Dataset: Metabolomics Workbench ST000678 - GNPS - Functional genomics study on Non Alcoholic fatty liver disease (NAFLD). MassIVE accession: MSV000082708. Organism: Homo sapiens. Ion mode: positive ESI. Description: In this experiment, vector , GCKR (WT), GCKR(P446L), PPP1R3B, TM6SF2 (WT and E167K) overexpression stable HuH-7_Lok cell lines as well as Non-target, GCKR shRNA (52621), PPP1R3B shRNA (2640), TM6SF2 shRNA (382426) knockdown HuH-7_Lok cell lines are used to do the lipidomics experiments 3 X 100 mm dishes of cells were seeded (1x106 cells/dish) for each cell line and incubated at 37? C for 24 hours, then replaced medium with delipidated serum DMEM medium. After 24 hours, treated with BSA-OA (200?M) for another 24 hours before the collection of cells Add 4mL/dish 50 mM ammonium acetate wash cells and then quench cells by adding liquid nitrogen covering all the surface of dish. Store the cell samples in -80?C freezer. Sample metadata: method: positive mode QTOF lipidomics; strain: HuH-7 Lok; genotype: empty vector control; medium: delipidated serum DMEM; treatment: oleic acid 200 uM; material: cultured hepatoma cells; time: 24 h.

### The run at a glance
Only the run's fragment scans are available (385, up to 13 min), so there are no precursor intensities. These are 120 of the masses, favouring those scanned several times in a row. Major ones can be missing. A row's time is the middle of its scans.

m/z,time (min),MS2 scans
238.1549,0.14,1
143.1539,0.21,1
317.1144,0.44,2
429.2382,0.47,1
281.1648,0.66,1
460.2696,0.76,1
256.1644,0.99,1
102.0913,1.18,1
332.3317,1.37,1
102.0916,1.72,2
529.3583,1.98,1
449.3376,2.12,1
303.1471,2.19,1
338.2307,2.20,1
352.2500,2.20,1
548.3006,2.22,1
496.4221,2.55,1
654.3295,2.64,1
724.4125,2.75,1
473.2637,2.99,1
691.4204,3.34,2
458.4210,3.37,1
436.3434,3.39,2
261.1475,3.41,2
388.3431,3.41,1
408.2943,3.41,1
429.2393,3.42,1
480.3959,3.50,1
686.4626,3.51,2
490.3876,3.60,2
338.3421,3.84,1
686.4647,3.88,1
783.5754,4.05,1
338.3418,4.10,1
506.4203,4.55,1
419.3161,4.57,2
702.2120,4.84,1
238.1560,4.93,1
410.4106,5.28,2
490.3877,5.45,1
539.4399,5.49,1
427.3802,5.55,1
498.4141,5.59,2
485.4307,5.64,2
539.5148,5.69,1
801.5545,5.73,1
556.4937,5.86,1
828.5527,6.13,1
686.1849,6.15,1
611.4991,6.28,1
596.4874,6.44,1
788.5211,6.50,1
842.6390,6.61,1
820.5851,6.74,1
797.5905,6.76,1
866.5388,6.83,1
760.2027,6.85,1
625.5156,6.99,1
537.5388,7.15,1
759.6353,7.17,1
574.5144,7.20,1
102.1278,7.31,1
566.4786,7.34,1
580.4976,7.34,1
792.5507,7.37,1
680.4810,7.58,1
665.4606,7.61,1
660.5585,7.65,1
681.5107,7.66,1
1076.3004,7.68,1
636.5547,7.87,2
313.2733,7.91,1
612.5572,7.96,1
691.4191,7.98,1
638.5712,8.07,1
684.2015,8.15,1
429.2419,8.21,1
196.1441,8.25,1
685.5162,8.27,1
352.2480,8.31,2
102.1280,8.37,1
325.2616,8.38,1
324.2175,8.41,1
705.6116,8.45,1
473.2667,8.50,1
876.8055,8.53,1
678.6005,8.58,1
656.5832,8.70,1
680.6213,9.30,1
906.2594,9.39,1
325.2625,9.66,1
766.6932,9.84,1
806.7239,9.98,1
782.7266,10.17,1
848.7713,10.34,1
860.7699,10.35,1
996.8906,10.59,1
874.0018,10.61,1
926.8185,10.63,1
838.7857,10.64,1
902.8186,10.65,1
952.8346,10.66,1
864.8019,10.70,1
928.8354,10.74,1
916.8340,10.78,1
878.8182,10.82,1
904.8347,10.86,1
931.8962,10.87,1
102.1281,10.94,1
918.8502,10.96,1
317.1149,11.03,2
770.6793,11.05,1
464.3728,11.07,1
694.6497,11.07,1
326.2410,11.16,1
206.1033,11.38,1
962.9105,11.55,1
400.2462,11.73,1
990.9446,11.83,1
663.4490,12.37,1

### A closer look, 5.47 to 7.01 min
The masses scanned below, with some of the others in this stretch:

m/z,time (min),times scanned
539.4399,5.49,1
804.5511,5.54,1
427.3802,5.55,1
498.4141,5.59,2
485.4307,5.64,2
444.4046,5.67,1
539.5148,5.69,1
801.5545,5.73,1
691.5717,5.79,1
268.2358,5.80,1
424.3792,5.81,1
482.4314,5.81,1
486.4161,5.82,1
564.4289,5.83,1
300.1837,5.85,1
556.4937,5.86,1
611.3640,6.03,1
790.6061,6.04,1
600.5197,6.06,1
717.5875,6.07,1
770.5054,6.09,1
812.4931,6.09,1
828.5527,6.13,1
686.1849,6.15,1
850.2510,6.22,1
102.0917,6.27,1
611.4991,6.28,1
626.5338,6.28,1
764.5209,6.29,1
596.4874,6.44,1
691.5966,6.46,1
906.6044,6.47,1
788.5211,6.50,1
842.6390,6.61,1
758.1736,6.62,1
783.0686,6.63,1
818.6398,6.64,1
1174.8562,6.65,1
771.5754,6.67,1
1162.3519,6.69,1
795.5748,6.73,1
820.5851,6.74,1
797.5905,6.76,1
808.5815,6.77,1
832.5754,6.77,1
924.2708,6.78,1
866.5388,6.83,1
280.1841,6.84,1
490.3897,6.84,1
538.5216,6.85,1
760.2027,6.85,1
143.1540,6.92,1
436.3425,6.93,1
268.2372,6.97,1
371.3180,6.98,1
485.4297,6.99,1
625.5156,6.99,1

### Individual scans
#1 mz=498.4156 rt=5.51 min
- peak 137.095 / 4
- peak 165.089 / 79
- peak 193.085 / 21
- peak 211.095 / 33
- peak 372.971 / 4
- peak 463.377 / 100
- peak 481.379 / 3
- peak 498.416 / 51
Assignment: Ion C29H56NO5+, likely [M+NH4]+ of C29H52O5; structure open. Estimated probability 0.98.
Fragment ions:
- 498.416 C29H56NO5+ precursor
- 463.377 C29H51O4+ (H2O + NH3 lost)
- 211.095 C11H15O4+
- 193.085 C11H13O3+
- 165.089 C10H13O2+

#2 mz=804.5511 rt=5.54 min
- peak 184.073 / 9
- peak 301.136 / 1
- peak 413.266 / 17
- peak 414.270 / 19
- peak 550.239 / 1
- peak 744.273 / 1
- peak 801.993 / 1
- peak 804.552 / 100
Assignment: PC 38:7, C46H78NO8P, [M+H]+; phosphatidylcholine by its class-specific fragments. Sum composition; the individual chains are not resolved.
Fragment ions:
- 804.552 C46H79NO8P+ precursor
- 184.073 C5H15NO4P+

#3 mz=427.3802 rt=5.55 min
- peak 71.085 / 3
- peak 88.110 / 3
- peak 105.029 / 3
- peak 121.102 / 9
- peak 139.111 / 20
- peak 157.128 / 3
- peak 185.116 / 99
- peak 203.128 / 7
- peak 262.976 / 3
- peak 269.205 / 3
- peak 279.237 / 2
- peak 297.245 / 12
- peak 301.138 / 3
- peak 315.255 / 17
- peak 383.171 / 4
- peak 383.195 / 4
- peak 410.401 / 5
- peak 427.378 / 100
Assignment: Ion C26H51O4+, likely [M+H]+ of C26H50O4; structure open. Estimated probability 0.87. Class: Fatty Acyls. This scan alone may not settle the call.
Candidates for C26H50O4 [M+H]+, with the chance of each:
- 29% Dioctyl sebacate, CCCCCCCCOC(=O)CCCCCCCCC(=O)OCCCCCCCC
- 7% bis(6-methylheptyl) decanedioate, CC(C)CCCCCOC(=O)CCCCCCCCC(=O)OCCCCCC(C)C
- 6% bis (2ethylhexyl) sebacate, CCCCC(CC)COC(=O)CCCCCCCCC(=O)OCC(CC)CCCC
- 58% none of these
Fragment ions:
- 427.378 C26H51O4+ precursor
- 203.128 C10H19O4+
- 185.116 C10H17O3+
- 139.111 C9H15O+
- 121.102 C9H13+

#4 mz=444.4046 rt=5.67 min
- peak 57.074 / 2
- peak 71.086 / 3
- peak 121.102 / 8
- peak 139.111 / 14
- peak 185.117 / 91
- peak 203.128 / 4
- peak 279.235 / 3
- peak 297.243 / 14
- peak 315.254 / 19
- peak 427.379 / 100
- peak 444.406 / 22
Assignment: Ion formula C26H54NO4+; adduct and structure open. Estimated probability 1.00. Class: Fatty Acyls.
Fragment ions:
- 444.406 C26H54NO4+ precursor
- 427.379 C26H51O4+ (NH3 lost)
- 203.128 C10H19O4+
- 185.117 C10H17O3+
- 139.111 C9H15O+
- 121.102 C9H13+

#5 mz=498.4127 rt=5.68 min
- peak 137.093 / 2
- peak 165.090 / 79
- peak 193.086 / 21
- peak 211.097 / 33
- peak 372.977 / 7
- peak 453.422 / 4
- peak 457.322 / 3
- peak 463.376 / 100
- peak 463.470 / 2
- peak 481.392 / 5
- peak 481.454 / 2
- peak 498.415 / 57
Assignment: Ion C29H56NO5+, likely [M+NH4]+ of C29H52O5; structure open. Estimated probability 0.98.
Fragment ions:
- 498.415 C29H56NO5+ precursor
- 463.376 C29H51O4+ (H2O + NH3 lost)
- 211.097 C11H15O4+
- 193.086 C11H13O3+
- 165.090 C10H13O2+

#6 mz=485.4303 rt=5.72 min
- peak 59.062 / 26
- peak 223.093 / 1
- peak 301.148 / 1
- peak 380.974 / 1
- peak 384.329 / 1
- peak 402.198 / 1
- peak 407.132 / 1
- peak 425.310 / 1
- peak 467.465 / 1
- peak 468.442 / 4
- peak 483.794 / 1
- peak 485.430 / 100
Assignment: Best ion formula, uncertain: C28H57N2O4+. Another ion of the same compound would help confirm this.

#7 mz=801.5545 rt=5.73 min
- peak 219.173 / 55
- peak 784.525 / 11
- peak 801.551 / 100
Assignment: Tentatively Irganox 3114, CC(C)(C)c1cc(Cn2c(=O)n(Cc3cc(C(C)(C)C)c(O)c(C(C)(C)C)c3)c(=O)n(Cc3cc(C(C)(C)C)c(O)c(C(C)(C)C)c3)c2=O)cc(C(C)(C)C)c1O (C48H69N3O6, [M+NH4]+). Estimated probability 0.64. Class: Benzene and substituted derivatives.
Candidates for C48H69N3O6 [M+NH4]+, with the chance of each:
- 64% Irganox 3114, CC(C)(C)c1cc(Cn2c(=O)n(Cc3cc(C(C)(C)C)c(O)c(C(C)(C)C)c3)c(=O)n(Cc3cc(C(C)(C)C)c(O)c(C(C)(C)C)c3)c2=O)cc(C(C)(C)C)c1O
- 36% none of these
Fragment ions:
- 801.551 C48H73N4O6+ precursor
- 784.525 C48H70N3O6+ (NH3 lost)
- 219.173 C15H23O+

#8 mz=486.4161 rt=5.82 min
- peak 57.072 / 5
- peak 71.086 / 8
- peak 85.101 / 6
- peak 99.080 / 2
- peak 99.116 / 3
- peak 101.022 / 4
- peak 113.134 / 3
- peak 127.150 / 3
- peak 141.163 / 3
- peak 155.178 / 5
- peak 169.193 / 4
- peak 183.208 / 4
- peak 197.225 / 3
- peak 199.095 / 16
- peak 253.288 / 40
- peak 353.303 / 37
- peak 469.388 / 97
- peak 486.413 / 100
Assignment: Ion C28H56NO5+, likely [M+NH4]+ of C28H52O5; structure open. Estimated probability 0.97.
Fragment ions:
- 486.413 C28H56NO5+ precursor
- 469.388 C28H53O5+ (NH3 lost)
- 353.303 C22H41O3+
- 253.288 C18H37+
- 155.178 C11H23+
- 85.101 C6H13+
- 71.086 C5H11+

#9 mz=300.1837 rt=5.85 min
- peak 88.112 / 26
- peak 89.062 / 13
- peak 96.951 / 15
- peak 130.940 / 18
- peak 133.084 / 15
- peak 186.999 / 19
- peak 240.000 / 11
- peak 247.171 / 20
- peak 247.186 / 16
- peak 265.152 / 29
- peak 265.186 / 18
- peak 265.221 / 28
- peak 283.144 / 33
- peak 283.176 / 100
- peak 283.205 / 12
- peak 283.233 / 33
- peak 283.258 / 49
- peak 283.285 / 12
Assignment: Low-mass fragments fit 88.112 C5H14N+.

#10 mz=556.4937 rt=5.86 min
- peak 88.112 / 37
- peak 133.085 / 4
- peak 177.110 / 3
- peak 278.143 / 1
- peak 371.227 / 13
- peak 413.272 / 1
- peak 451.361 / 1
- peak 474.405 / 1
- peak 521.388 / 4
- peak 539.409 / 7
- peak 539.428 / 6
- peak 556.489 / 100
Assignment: Best ion formula, uncertain: C33H66NO5+. This spectrum alone may not be enough to confirm it. Estimated probability 0.55.

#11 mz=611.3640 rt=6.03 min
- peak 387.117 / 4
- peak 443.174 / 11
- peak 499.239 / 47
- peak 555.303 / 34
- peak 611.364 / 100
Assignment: Best ion formula, uncertain: C40H52O3P+. Estimated probability 0.66. Class: Benzene and substituted derivatives.
Candidates for C40H51O3P [M+H]+, with the chance of each:
- 10% CC(C)(C)c1ccc(OP(Oc2ccc(-c3ccccc3)cc2)Oc2ccc(C(C)(C)C)cc2C(C)(C)C)c(C(C)(C)C)c1 (in silico)
- 90% none of these
Fragment ions:
- 611.364 C40H52O3P+ precursor
- 499.239 C32H36O3P+
- 443.174 C28H28O3P+

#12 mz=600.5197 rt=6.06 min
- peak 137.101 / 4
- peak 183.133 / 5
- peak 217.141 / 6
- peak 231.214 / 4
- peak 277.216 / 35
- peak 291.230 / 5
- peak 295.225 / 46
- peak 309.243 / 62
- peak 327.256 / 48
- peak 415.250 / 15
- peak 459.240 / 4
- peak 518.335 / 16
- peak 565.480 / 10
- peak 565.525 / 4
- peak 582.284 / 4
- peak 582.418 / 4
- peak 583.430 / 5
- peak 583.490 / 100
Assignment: Best ion formula, uncertain: C35H70NO6+. Estimated probability 0.74.
Fragment ions:
- 583.490 C35H67O6+ (NH3 lost)
- 565.480 C35H65O5+ (H2O + NH3 lost)
- 327.256 C22H33NO+•
- 309.243 C19H33O3+
- 295.225 C18H31O3+
- 291.230 C19H31O2+
- 277.216 C18H29O2+

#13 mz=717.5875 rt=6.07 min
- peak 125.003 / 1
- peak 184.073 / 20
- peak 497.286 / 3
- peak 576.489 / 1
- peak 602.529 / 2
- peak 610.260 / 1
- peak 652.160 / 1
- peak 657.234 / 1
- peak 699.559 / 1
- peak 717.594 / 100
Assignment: Level 3: SM 35:1;O2 | C40H81N2O6P | [M+H]+.
Fragment ions:
- 717.594 C40H82N2O6P+ precursor
- 184.073 C5H15NO4P+

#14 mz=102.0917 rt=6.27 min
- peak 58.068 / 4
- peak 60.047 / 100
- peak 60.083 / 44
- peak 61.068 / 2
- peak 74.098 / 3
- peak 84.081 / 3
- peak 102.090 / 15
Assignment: Best ion formula, uncertain: C5H12NO+.

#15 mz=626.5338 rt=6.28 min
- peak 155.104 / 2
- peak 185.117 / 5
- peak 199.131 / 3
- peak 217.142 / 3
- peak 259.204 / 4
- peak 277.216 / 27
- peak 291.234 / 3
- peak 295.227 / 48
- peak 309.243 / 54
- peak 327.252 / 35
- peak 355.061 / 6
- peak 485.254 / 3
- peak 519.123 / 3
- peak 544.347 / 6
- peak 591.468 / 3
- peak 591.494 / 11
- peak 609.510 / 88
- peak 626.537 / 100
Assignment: Best ion formula, uncertain: C37H72NO6+. This scan alone may not settle the call. Estimated probability 0.75.
Fragment ions:
- 626.537 C37H72NO6+ precursor
- 591.494 C37H67O5+ (H2O + NH3 lost)
- 327.252 C19H35O4+
- 309.243 C22H31N+•
- 295.227 C18H31O3+
- 277.216 C18H29O2+
- 259.204 C18H27O+
- 185.117 C10H17O3+

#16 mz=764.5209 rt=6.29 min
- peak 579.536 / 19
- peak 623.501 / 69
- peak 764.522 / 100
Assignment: Fragments are those of a phosphatidylethanolamine. Mass fits PE 38:6, C43H74NO8P, as [M+H]+.
Fragment ions:
- 764.522 C43H75NO8P+ precursor
- 623.501 C41H67O4+
- 579.536 C40H69NO+•

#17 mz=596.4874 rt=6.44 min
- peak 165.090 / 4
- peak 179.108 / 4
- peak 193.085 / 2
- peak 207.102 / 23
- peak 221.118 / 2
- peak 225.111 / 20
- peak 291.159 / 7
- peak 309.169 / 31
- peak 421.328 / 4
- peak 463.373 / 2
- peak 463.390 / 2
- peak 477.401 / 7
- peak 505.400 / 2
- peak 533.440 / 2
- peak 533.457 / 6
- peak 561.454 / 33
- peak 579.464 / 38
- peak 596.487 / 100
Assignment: Best ion formula, uncertain: C35H66NO6+. Estimated probability 0.66.
Fragment ions:
- 596.487 C35H66NO6+ precursor
- 463.390 C33H51O+
- 421.328 C26H45O4+
- 309.169 C17H25O5+
- 291.159 C17H23O4+
- 225.111 C12H17O4+
- 207.102 C12H15O3+
- 193.085 C11H13O3+
- 165.090 C10H13O2+

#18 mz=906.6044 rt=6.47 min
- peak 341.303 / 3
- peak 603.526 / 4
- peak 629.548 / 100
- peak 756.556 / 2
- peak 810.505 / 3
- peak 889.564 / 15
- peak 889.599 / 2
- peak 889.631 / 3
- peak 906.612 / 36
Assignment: Lipid: PI 38:3 (C47H85O13P, [M+NH4]+).
Fragment ions:
- 906.612 C47H89NO13P+ precursor
- 629.548 C41H73O4+

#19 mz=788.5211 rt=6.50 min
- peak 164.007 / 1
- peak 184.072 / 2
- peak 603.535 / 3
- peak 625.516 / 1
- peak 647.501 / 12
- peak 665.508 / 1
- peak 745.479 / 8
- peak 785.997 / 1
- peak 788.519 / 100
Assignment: Best ion formula, uncertain: C43H76NNaO8P+. Estimated probability 0.66.
Fragment ions:
- 788.519 C43H76NNaO8P+ precursor
- 745.479 C41H71NaO8P+ (C2H5N lost)
- 164.007 C2H8NNaO4P+

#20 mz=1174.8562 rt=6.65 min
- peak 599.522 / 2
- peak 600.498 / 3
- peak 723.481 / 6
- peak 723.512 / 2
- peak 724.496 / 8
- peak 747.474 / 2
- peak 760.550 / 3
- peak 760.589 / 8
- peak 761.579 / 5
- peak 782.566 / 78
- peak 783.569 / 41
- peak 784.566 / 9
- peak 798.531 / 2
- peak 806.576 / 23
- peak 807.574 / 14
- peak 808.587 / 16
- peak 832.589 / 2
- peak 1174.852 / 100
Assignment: Best ion formula, uncertain: C61H112N11O11+. Estimated probability 0.59.
Candidates for C61H111N11O11 [M+H]+, with the chance of each:
- 21% CCCCCCC1C(=O)NC(CC)C(=O)N(C)CC(=O)N(C)C(CC(C)C)C(=O)NC(C(C)C)C(=O)N(C)C(CC(C)C)C(=O)NC(C)C(=O)NC(C)C(=O)N(C)C(CC(C)C)C(=O)N(C)C(CC(C)C)C(=O)N(C)C(C(C)C)C(=O)N1C
- 8% CCCC1NC(=O)C(CC(C)C)N(C)C(=O)C(CC(C)C)N(C)C(=O)C(CC(C)C)N(C)C(=O)C(CC(C)C)N(C)C(=O)C(C)NC(=O)C(C)NC(=O)C(CC(C)C)N(C)C(=O)C(C(C)C)NC(=O)C(CC(C)C)N(C)C(=O)CN(C)C1=O
- 71% none of these

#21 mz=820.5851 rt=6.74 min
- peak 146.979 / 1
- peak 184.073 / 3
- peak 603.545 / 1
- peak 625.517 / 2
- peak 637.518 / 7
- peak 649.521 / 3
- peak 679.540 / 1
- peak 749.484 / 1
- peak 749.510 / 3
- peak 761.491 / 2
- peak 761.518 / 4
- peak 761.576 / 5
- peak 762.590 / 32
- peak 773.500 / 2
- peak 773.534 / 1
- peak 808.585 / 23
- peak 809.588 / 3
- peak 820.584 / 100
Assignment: Best ion formula, uncertain: C47H83NO8P+. Estimated probability 0.76. Class: Glycerophospholipids.
Fragment ions:
- 820.584 C47H83NO8P+ precursor
- 762.590 C46H83O6P+•
- 749.510 C43H74O8P+ (C4H9N lost)
- 679.540 C41H76O5P+
- 637.518 C42H69O4+
- 184.073 C5H15NO4P+

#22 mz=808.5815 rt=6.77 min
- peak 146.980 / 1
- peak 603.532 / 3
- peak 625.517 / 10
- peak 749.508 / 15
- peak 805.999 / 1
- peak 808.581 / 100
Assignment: Best ion formula, uncertain: C44H84NNaO8P+. Estimated probability 0.64. Class: Glycerophospholipids.
Fragment ions:
- 808.581 C44H84NNaO8P+ precursor
- 749.508 C41H75NaO8P+ (C3H9N lost)
- 146.980 C2H5NaO4P+

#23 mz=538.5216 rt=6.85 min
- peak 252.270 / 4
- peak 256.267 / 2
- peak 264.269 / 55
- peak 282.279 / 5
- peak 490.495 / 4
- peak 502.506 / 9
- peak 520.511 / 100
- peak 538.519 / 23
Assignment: Lipid: Cer 18:1;O2/16:0 (C34H67NO3, [M+H]+). Double-bond positions are not determined.
Fragment ions:
- 538.519 C34H68NO3+ precursor
- 490.495 C33H64NO+ (CH4O2 lost)
- 282.279 C18H36NO+
- 264.269 C18H34N+

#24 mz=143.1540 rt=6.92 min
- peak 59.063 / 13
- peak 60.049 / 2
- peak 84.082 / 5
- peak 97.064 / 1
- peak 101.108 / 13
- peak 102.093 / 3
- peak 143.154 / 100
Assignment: Ion C8H19N2+, likely [M+H]+ of C8H18N2; structure open.

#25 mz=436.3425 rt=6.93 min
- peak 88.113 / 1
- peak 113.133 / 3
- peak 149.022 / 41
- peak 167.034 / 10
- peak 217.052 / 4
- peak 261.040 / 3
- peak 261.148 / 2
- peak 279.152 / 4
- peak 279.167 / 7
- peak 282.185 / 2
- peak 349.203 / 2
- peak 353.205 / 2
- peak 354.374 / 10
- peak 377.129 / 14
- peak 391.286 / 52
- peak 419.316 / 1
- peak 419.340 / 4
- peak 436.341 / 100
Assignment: Best ion formula, uncertain: C26H46NO4+. This spectrum alone may not be enough to confirm it.

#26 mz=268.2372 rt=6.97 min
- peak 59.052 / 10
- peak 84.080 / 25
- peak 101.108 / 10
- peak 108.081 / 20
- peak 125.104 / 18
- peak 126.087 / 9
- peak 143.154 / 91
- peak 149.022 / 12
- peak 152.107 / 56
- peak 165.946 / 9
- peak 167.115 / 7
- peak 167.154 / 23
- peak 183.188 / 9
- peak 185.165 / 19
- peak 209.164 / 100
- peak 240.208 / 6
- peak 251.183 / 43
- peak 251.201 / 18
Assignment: Low-mass fragments fit 167.154 C10H19N2+, 152.107 C9H14NO+, 143.154 C8H19N2+, 108.081 C7H10N+.

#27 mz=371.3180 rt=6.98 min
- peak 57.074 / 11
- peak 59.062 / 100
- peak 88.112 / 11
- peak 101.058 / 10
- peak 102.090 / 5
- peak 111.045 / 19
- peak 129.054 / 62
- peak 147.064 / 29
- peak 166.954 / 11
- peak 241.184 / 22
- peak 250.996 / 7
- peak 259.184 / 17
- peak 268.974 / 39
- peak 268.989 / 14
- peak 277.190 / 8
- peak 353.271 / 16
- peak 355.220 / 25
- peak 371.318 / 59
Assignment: Low-mass fragments fit 129.054 C6H9O3+, 88.112 C5H14N+.

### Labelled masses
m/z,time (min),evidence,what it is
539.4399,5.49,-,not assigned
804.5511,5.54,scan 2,"PC 38:7, C46H78NO8P [M+H]+"
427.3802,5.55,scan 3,probably C26H50O4 [M+H]+
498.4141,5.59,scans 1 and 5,probably C29H52O5 [M+NH4]+
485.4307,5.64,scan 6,tentatively C28H57N2O4+
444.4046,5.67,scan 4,C26H54NO4+
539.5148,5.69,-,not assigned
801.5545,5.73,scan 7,"tentatively Irganox 3114, C48H69N3O6 [M+NH4]+, usually a lab contaminant"
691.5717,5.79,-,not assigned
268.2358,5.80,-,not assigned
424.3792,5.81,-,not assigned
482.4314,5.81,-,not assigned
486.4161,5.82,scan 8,probably C28H52O5 [M+NH4]+
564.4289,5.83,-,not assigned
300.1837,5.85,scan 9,not assigned
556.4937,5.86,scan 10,tentatively C33H66NO5+
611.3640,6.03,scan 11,tentatively C40H52O3P+
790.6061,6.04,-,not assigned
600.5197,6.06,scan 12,tentatively C35H70NO6+
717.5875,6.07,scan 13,"SM 35:1;O2, C40H81N2O6P [M+H]+"
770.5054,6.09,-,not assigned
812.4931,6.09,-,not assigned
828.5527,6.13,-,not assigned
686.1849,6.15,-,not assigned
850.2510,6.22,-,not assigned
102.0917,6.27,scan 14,tentatively C5H12NO+
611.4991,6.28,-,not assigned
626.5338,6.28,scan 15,tentatively C37H72NO6+
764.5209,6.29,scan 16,"PE 38:6, C43H74NO8P [M+H]+"
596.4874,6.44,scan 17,tentatively C35H66NO6+
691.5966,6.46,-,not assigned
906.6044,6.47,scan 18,"PI 38:3, C47H85O13P [M+NH4]+"
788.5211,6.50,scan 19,tentatively C43H76NNaO8P+
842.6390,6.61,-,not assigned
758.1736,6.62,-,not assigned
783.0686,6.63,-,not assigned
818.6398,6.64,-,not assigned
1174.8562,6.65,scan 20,tentatively C61H112N11O11+
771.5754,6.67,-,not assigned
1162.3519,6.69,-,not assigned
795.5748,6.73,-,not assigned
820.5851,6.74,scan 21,tentatively C47H83NO8P+
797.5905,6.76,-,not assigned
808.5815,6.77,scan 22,tentatively C44H84NNaO8P+
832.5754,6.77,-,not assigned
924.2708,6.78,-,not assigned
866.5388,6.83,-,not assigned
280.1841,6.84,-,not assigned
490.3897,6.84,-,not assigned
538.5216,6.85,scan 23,"Cer 18:1;O2/16:0, C34H67NO3 [M+H]+"
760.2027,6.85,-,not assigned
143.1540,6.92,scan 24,probably C8H18N2 [M+H]+
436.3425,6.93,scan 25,tentatively C26H46NO4+
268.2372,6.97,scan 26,not assigned
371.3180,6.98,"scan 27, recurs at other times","not assigned (perhaps background, or a peak's tail)"
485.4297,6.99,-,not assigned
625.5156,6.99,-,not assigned